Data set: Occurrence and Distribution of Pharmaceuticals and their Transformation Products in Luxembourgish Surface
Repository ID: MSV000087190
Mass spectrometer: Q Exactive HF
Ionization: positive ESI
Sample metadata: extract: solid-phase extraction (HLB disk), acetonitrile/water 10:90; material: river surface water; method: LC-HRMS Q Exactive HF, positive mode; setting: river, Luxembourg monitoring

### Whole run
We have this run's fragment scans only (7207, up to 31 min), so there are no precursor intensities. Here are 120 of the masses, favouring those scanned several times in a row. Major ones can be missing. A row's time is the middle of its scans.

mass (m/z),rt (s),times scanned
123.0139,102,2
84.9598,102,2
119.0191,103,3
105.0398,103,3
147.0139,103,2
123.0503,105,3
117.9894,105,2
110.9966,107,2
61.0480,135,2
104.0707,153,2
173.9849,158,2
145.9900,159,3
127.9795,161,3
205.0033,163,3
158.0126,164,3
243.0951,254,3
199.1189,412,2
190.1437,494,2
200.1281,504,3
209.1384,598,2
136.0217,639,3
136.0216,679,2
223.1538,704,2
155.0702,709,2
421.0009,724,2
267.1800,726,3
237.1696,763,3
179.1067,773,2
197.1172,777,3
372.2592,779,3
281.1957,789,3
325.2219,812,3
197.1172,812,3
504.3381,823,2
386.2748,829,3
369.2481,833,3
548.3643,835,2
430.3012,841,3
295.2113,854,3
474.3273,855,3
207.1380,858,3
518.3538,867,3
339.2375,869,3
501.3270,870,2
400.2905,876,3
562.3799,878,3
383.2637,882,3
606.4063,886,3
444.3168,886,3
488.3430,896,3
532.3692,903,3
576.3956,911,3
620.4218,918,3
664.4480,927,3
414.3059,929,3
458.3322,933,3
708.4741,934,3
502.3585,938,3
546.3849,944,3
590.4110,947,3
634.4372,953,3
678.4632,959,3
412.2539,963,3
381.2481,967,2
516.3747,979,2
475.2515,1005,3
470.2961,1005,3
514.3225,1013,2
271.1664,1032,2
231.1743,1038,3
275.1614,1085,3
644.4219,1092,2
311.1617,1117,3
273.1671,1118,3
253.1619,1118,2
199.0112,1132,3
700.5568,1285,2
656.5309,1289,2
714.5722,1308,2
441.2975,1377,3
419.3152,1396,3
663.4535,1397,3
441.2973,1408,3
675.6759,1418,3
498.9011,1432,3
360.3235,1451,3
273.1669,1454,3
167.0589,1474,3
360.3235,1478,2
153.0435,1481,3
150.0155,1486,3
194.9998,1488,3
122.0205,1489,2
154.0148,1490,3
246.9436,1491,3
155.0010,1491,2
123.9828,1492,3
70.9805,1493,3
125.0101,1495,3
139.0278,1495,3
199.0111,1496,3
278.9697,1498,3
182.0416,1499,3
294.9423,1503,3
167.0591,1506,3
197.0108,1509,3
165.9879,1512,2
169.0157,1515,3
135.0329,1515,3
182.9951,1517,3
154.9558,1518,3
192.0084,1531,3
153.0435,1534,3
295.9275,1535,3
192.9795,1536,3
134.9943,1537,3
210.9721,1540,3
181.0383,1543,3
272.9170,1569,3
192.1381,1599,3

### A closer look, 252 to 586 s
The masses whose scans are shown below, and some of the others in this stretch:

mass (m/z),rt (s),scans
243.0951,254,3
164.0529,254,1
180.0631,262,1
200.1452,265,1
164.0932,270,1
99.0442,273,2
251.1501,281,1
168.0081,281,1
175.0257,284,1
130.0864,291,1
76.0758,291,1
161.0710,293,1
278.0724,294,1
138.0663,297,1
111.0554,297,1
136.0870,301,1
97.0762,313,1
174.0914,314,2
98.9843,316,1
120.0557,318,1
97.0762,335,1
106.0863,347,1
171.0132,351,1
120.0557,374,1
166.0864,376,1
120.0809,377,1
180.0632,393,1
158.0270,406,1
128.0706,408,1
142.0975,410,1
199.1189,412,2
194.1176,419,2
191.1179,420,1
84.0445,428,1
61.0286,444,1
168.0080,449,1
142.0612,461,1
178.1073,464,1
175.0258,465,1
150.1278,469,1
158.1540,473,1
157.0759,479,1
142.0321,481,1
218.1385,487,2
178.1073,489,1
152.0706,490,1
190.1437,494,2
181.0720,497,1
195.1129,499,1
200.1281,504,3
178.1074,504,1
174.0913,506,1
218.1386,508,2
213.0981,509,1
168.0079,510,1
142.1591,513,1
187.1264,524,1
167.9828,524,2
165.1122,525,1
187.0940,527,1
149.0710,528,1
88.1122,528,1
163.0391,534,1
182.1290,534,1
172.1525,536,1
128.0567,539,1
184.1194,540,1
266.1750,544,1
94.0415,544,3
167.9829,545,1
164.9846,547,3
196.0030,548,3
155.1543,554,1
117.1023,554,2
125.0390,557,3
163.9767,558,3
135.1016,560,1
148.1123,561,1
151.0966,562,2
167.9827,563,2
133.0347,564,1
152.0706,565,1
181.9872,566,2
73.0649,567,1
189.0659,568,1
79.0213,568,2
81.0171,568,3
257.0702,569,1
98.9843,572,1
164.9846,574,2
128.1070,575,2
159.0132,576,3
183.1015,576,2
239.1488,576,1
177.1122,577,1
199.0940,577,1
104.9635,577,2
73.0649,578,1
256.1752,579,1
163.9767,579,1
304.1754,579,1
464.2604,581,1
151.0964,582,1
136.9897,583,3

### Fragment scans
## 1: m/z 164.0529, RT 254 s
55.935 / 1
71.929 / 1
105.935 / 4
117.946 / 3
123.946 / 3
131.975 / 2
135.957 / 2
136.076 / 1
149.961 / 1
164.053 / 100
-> Formula: undetermined. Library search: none.

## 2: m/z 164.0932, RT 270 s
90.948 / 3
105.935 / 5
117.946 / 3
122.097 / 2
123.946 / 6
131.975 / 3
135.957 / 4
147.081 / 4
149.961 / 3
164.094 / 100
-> By mass alone: 122.097 C8H12N+. Formula: undetermined. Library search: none.

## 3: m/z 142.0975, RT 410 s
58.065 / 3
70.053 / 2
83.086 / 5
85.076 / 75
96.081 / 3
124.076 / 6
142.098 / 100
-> The ion is C6H12N3O+. Possibly formed in the source. (p = 1.00)

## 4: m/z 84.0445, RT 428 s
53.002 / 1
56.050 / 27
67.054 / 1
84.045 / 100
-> Losses from the precursor: CO to 56.050. Ion C4H6NO+, likely [M+H]+ of C4H5NO; structure open. (p = 0.80)

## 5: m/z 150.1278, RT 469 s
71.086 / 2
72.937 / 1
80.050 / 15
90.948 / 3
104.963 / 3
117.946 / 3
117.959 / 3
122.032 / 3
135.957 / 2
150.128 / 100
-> The ion is C10H16N+. (p = 0.99).
Possible structures for C10H16N [M]+ (probability):
  0.16 1-pentylpyridin-1-ium, CCCCC[n+]1ccccc1
  0.11 1-(3-methylbutyl)pyridin-1-ium, CC(C)CC[n+]1ccccc1
  0.04 1-(2-methylbutyl)pyridin-1-ium, CCC(C)C[n+]1ccccc1
  0.69 other

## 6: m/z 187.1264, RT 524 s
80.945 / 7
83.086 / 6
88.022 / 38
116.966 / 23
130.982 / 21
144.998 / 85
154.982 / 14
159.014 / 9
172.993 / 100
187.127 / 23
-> Ion C9H19N2S+, likely [M+H]+ of C9H18N2S; structure open. Much of the strong signal is not assigned to this ion.

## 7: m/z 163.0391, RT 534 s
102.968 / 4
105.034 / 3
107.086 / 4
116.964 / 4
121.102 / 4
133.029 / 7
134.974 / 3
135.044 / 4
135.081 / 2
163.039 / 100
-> Losses from the precursor: CO to 135.044, CH2O to 133.029. The ion is C9H7O3+.

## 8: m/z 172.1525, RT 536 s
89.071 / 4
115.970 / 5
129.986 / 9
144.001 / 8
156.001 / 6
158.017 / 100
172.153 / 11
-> Ion formula probably C9H19N2O+. The selected precursor is its M+1 isotope peak.

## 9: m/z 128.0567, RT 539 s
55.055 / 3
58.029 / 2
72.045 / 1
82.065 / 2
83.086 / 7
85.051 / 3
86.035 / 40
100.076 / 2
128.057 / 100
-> Ion C3H6N5O+, likely [M+H]+ of C3H5N5O; structure open. (p = 0.96). Likely class: Triazines.
Possible structures for C3H5N5O [M+H]+ (probability):
  0.42 Ammeline, Nc1nc(N)nc(O)n1
  0.58 other

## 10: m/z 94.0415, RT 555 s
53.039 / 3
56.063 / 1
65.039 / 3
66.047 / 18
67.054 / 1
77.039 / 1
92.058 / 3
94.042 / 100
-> Losses from the precursor: CO to 66.047. By mass alone: 77.039 C6H5+, 65.039 C5H5+, 53.039 C4H5+. Formula: undetermined. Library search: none.

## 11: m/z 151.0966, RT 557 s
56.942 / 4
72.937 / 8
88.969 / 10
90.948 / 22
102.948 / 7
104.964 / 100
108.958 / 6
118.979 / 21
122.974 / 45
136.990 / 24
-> Ion C6H15O4+, likely [M+H]+ of C6H14O4; structure open. Much of the strong signal is not assigned to this ion.

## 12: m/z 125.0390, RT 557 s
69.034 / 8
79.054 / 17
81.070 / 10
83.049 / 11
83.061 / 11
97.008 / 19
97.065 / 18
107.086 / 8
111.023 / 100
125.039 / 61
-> Losses from the precursor: C2H4 to 97.008. Formula: undetermined. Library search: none.

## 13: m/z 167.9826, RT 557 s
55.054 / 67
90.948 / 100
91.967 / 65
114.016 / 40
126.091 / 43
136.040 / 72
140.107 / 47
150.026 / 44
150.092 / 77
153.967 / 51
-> Likely inorganic or metal-containing ion. This scan alone may not settle the call. (p = 0.78)

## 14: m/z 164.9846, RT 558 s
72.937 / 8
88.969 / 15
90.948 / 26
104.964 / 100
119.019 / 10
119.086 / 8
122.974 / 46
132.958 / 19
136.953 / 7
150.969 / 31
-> Reads as iron adduct ion (FeC3H9O4+). (p = 0.97)

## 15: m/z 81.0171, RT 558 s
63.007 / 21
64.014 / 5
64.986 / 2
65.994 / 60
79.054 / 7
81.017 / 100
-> Losses from the precursor: H2O to 63.007. Formula: undetermined. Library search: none.

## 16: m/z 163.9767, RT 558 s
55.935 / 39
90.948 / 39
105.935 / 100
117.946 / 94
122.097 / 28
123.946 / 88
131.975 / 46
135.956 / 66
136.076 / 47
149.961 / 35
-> Likely inorganic or metal-containing ion. (p = 0.80)

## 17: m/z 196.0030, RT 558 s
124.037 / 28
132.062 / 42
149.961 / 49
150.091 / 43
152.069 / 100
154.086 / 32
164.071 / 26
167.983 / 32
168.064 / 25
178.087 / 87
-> Reads as iron adduct ion (FeC4H12O5+). This scan alone may not settle the call. (p = 0.95)

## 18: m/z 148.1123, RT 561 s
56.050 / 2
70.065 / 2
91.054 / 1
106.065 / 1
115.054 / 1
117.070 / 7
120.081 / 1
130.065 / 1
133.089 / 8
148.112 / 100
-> Fragments: 117.070 C9H9+, 70.065 C4H8N+, 56.050 C3H6N+. The ion is C10H14N+. (p = 1.00)

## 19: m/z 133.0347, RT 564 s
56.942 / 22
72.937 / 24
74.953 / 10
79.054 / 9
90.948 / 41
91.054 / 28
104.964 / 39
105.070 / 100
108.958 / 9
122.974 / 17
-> Formula: undetermined. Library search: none.

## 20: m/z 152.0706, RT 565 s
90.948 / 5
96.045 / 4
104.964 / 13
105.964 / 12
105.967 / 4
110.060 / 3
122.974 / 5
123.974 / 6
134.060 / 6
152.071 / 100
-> Losses from the precursor: H2O to 134.060, C2H2O to 110.060. Assigned product ions: 134.060 C8H8NO+, 110.060 C6H8NO+, 96.045 C5H6NO+. The ion is C8H10NO2+.

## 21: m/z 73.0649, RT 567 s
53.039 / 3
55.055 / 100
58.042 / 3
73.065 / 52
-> Losses from the precursor: H2O to 55.055. Ion C4H9O+, likely [M+H]+ of C4H8O; structure open. (p = 0.95). Likely class: Organooxygen compounds.
Possible structures for C4H8O [M+H]+ (probability):
  0.47 Butanone, CCC(C)=O
  0.11 2-methylpropanal, CC(C)C=O
  0.42 other

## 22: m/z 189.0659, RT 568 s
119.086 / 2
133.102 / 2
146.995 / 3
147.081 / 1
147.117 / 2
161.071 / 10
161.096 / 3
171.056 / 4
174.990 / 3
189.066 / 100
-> Losses from the precursor: H2O to 171.056, CO to 161.071. Ion formula probably C10H9N2O2+.

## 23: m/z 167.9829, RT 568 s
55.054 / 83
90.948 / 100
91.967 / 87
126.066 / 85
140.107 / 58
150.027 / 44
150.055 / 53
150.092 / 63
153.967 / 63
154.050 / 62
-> Likely inorganic or metal-containing ion. This scan alone may not settle the call. (p = 0.78)

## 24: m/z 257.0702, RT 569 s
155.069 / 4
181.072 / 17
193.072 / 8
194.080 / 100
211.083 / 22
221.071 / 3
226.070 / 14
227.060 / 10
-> Losses from the precursor: CH2O to 227.060. Likely 1,3-dimethyl-7-(methylsulfinylmethyl)purine-2,6-dione, Cn1c(=O)c2c(ncn2C[S+](C)[O-])n(C)c1=O (C9H12N4O3S, [M+H]+). (p = 0.73). Likely class: Imidazopyrimidines.
Possible structures for C9H12N4O3S [M+H]+ (probability):
  0.73 1,3-dimethyl-7-(methylsulfinylmethyl)purine-2,6-dione, Cn1c(=O)c2c(ncn2C[S+](C)[O-])n(C)c1=O
  0.27 other

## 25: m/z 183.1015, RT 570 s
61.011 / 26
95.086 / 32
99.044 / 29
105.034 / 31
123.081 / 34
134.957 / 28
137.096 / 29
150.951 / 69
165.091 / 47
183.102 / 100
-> Losses from the precursor: H2O to 165.091, CH2O2 to 137.096, C2H4O2 to 123.081. Ion C10H15O3+, likely [M+H]+ of C10H14O3; structure open.

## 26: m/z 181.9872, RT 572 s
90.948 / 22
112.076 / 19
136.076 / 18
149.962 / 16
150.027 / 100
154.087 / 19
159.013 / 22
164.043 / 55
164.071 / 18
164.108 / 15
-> Likely inorganic or metal-containing ion. (p = 0.80)

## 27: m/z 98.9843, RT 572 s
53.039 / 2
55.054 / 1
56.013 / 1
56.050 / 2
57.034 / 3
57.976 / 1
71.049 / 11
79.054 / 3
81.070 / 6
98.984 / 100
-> Formula: undetermined. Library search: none.

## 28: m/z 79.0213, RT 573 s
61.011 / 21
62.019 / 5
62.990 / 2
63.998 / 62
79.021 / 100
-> Losses from the precursor: H2O to 61.011. Best structure, with high confidence: Dimethyl sulfoxide, C[S+](C)[O-] (C2H6OS, [M+H]+). (p = 0.90).
Possible structures for C2H6OS [M+H]+ (probability):
  0.90 Dimethyl sulfoxide, C[S+](C)[O-]
  0.10 other

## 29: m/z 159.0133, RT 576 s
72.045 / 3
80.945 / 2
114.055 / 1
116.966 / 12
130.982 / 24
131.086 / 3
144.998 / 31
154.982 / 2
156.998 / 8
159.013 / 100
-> Losses from the precursor: C2H4 to 130.982, C3H6 to 116.966. Formula: undetermined. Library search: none.

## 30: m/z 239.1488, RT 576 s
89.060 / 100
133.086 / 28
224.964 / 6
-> Fragments: 133.086 C6H13O3+, 89.060 C4H9O2+. Likely pentaethylene glycol, OCCOCCOCCOCCOCCO (C10H22O6, [M+H]+). (p = 0.90). Likely class: Organooxygen compounds.
Possible structures for C10H22O6 [M+H]+ (probability):
  0.90 pentaethylene glycol, OCCOCCOCCOCCOCCO
  0.10 other

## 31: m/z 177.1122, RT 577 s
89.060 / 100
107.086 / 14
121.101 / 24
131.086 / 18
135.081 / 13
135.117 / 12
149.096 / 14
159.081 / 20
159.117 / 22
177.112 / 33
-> The ion at 89.060 would be the monomer if this is a proton-bound dimer. By mass alone: 89.060 C4H9O2+. Possible markers: 89.060 (polyethylene glycol unit). Formula: undetermined. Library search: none.

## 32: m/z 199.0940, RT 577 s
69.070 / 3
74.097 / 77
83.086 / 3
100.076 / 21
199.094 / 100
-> Ion formula probably C8H16NaO4+. This ion alone may not settle the call.

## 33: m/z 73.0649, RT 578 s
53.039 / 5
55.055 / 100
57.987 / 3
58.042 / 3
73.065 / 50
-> Losses from the precursor: H2O to 55.055. Ion C4H9O+, likely [M+H]+ of C4H8O; structure open. (p = 0.95). Likely class: Organooxygen compounds.
Possible structures for C4H8O [M+H]+ (probability):
  0.47 Butanone, CCC(C)=O
  0.11 2-methylpropanal, CC(C)C=O
  0.42 other

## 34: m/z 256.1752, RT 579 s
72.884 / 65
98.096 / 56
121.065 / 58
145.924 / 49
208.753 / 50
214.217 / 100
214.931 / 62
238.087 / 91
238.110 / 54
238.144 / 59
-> The ion is C10H26NO6+. This scan alone may not settle the call.

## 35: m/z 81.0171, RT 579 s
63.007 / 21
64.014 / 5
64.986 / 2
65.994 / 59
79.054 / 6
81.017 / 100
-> Losses from the precursor: H2O to 63.007. Formula: undetermined. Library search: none.

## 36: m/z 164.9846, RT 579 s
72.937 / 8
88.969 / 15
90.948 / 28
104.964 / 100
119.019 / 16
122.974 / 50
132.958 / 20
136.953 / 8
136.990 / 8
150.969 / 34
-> Reads as iron adduct ion (FeC3H9O4+). (p = 0.97)

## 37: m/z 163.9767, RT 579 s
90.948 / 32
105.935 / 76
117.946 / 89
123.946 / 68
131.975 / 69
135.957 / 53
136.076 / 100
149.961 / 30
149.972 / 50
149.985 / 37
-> Likely inorganic or metal-containing ion. (p = 0.80)

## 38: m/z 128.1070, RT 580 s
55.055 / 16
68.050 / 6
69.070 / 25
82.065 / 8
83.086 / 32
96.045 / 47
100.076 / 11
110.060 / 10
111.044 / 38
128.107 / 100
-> Losses from the precursor: C2H4 to 100.076, CH3NO to 83.086, C2H6O to 82.065. Ion C7H14NO+, likely [M+H]+ of C7H13NO; structure open. (p = 0.87).
Possible structures for C7H13NO [M+H]+ (probability):
  0.16 N-cycloheptylidenehydroxylamine, ON=C1CCCCCC1
  0.05 Cyclohexanecarboxamide, NC(=O)C1CCCCC1
  0.05 2,3-dimethylpent-3-enamide, CC=C(C)C(C)C(N)=O
  0.74 other

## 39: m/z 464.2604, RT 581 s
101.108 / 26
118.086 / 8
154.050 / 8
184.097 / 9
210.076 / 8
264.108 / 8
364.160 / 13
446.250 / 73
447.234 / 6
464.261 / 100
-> Fragment formulas: 446.250 C20H36N3O8+, 364.160 C15H26NO9+, 184.097 C9H14NO3+, 101.108 C5H13N2+. Level 4: C20H37N3O9 | [M+H]+.

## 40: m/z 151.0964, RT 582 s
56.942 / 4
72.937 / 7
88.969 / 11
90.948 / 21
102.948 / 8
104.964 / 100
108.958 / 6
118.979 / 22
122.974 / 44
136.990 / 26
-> Ion C6H15O4+, likely [M+H]+ of C6H14O4; structure open. Much of the strong signal is not assigned to this ion.

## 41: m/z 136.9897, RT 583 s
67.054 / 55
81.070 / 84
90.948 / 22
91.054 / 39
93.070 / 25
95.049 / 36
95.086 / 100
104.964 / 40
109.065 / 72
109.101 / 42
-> Losses from the precursor: CH4O to 104.964, C2H6O to 90.948. Formula: undetermined. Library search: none.

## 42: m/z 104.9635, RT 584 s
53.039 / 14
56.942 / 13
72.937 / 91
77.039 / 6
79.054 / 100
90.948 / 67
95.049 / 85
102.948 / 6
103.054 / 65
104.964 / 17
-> Reads as iron adduct ion (FeCH5O2+). (p = 0.97)

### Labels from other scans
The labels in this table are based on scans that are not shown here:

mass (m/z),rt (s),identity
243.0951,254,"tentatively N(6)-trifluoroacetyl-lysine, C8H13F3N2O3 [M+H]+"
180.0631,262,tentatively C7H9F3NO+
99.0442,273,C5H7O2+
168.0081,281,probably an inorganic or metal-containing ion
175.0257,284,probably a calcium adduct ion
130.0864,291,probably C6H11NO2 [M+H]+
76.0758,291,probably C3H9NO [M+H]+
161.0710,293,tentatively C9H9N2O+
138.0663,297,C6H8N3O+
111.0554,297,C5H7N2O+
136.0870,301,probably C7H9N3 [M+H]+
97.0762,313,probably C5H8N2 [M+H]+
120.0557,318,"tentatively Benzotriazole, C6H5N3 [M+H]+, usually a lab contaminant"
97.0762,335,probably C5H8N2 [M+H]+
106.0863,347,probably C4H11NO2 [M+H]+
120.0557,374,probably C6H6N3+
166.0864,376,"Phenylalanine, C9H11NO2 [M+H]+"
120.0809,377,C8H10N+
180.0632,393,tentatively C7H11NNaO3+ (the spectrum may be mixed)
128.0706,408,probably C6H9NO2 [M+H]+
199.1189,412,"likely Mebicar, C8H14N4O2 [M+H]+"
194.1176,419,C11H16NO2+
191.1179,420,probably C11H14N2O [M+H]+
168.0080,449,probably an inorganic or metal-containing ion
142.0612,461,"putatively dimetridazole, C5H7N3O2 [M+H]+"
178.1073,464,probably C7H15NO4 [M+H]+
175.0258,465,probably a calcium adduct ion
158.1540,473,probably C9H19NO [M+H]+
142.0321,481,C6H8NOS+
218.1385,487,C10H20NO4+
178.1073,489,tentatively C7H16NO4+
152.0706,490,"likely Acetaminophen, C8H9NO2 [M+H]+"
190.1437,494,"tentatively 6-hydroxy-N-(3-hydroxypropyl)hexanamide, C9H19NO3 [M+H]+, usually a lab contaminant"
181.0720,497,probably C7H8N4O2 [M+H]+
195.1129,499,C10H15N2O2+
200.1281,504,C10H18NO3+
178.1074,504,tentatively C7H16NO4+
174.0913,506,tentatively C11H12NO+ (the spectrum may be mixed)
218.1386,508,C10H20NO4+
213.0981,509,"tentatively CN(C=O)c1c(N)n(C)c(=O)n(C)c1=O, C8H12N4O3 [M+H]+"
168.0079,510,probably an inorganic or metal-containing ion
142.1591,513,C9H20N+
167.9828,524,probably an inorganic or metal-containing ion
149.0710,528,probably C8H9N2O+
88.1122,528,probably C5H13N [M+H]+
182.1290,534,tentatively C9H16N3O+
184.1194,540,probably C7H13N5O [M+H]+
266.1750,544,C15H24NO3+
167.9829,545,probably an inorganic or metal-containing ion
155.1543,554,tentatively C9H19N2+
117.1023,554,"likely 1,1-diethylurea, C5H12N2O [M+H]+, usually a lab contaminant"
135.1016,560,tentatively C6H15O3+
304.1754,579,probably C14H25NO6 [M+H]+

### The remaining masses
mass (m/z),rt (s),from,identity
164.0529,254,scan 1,no label
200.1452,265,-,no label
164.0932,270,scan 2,no label
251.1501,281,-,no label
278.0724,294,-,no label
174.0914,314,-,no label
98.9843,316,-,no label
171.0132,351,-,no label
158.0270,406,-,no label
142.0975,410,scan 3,C6H12N3O+
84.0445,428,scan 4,probably C4H5NO [M+H]+
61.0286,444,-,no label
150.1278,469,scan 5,C10H16N+
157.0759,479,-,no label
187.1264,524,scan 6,probably C9H18N2S [M+H]+ (the spectrum may be mixed)
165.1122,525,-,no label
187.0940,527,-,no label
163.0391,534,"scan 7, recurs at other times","probably C9H7O3+ (perhaps background, or a peak's tail)"
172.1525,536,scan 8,perhaps an isotope peak of C9H19N2O+
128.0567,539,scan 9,probably C3H5N5O [M+H]+
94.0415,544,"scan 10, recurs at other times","no label (perhaps background, or a peak's tail)"
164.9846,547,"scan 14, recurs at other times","probably an iron adduct ion (perhaps background, or a peak's tail)"
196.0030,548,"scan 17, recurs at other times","probably an iron adduct ion (perhaps background, or a peak's tail)"
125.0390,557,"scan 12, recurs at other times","no label (perhaps background, or a peak's tail)"
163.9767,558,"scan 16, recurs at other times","probably an inorganic or metal-containing ion (perhaps background, or a peak's tail)"
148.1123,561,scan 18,C10H14N+
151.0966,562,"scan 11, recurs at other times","probably C6H14O4 [M+H]+ (the spectrum may be mixed) (perhaps background, or a peak's tail)"
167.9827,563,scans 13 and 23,probably an inorganic or metal-containing ion
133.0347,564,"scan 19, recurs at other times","no label (perhaps background, or a peak's tail)"
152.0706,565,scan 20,probably C8H10NO2+
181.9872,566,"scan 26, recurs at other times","probably an inorganic or metal-containing ion (perhaps background, or a peak's tail)"
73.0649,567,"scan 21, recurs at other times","probably C4H8O [M+H]+ (perhaps background, or a peak's tail)"
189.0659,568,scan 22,tentatively C10H9N2O2+
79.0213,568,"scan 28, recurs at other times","Dimethyl sulfoxide, C2H6OS [M+H]+, usually a lab contaminant (perhaps background, or a peak's tail)"
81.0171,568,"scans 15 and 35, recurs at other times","no label (perhaps background, or a peak's tail)"
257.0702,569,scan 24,"likely 1,3-dimethyl-7-(methylsulfinylmethyl)purine-2,6-dione, C9H12N4O3S [M+H]+"
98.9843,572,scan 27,no label
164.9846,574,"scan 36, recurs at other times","probably an iron adduct ion (perhaps background, or a peak's tail)"
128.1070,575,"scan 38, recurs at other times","probably C7H13NO [M+H]+ (perhaps background, or a peak's tail)"
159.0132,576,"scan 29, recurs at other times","no label (perhaps background, or a peak's tail)"
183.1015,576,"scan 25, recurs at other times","probably C10H14O3 [M+H]+ (perhaps background, or a peak's tail)"
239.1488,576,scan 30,"likely pentaethylene glycol, C10H22O6 [M+H]+, usually a lab contaminant"
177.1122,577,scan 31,no label
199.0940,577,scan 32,tentatively C8H16NaO4+
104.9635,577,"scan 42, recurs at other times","probably an iron adduct ion (perhaps background, or a peak's tail)"
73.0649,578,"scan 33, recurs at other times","probably C4H8O [M+H]+ (perhaps background, or a peak's tail)"
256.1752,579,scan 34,probably C10H26NO6+
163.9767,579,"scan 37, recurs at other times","probably an inorganic or metal-containing ion (perhaps background, or a peak's tail)"
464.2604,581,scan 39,probably C20H37N3O9 [M+H]+
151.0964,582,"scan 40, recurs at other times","probably C6H14O4 [M+H]+ (the spectrum may be mixed) (perhaps background, or a peak's tail)"
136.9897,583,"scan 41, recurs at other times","no label (perhaps background, or a peak's tail)"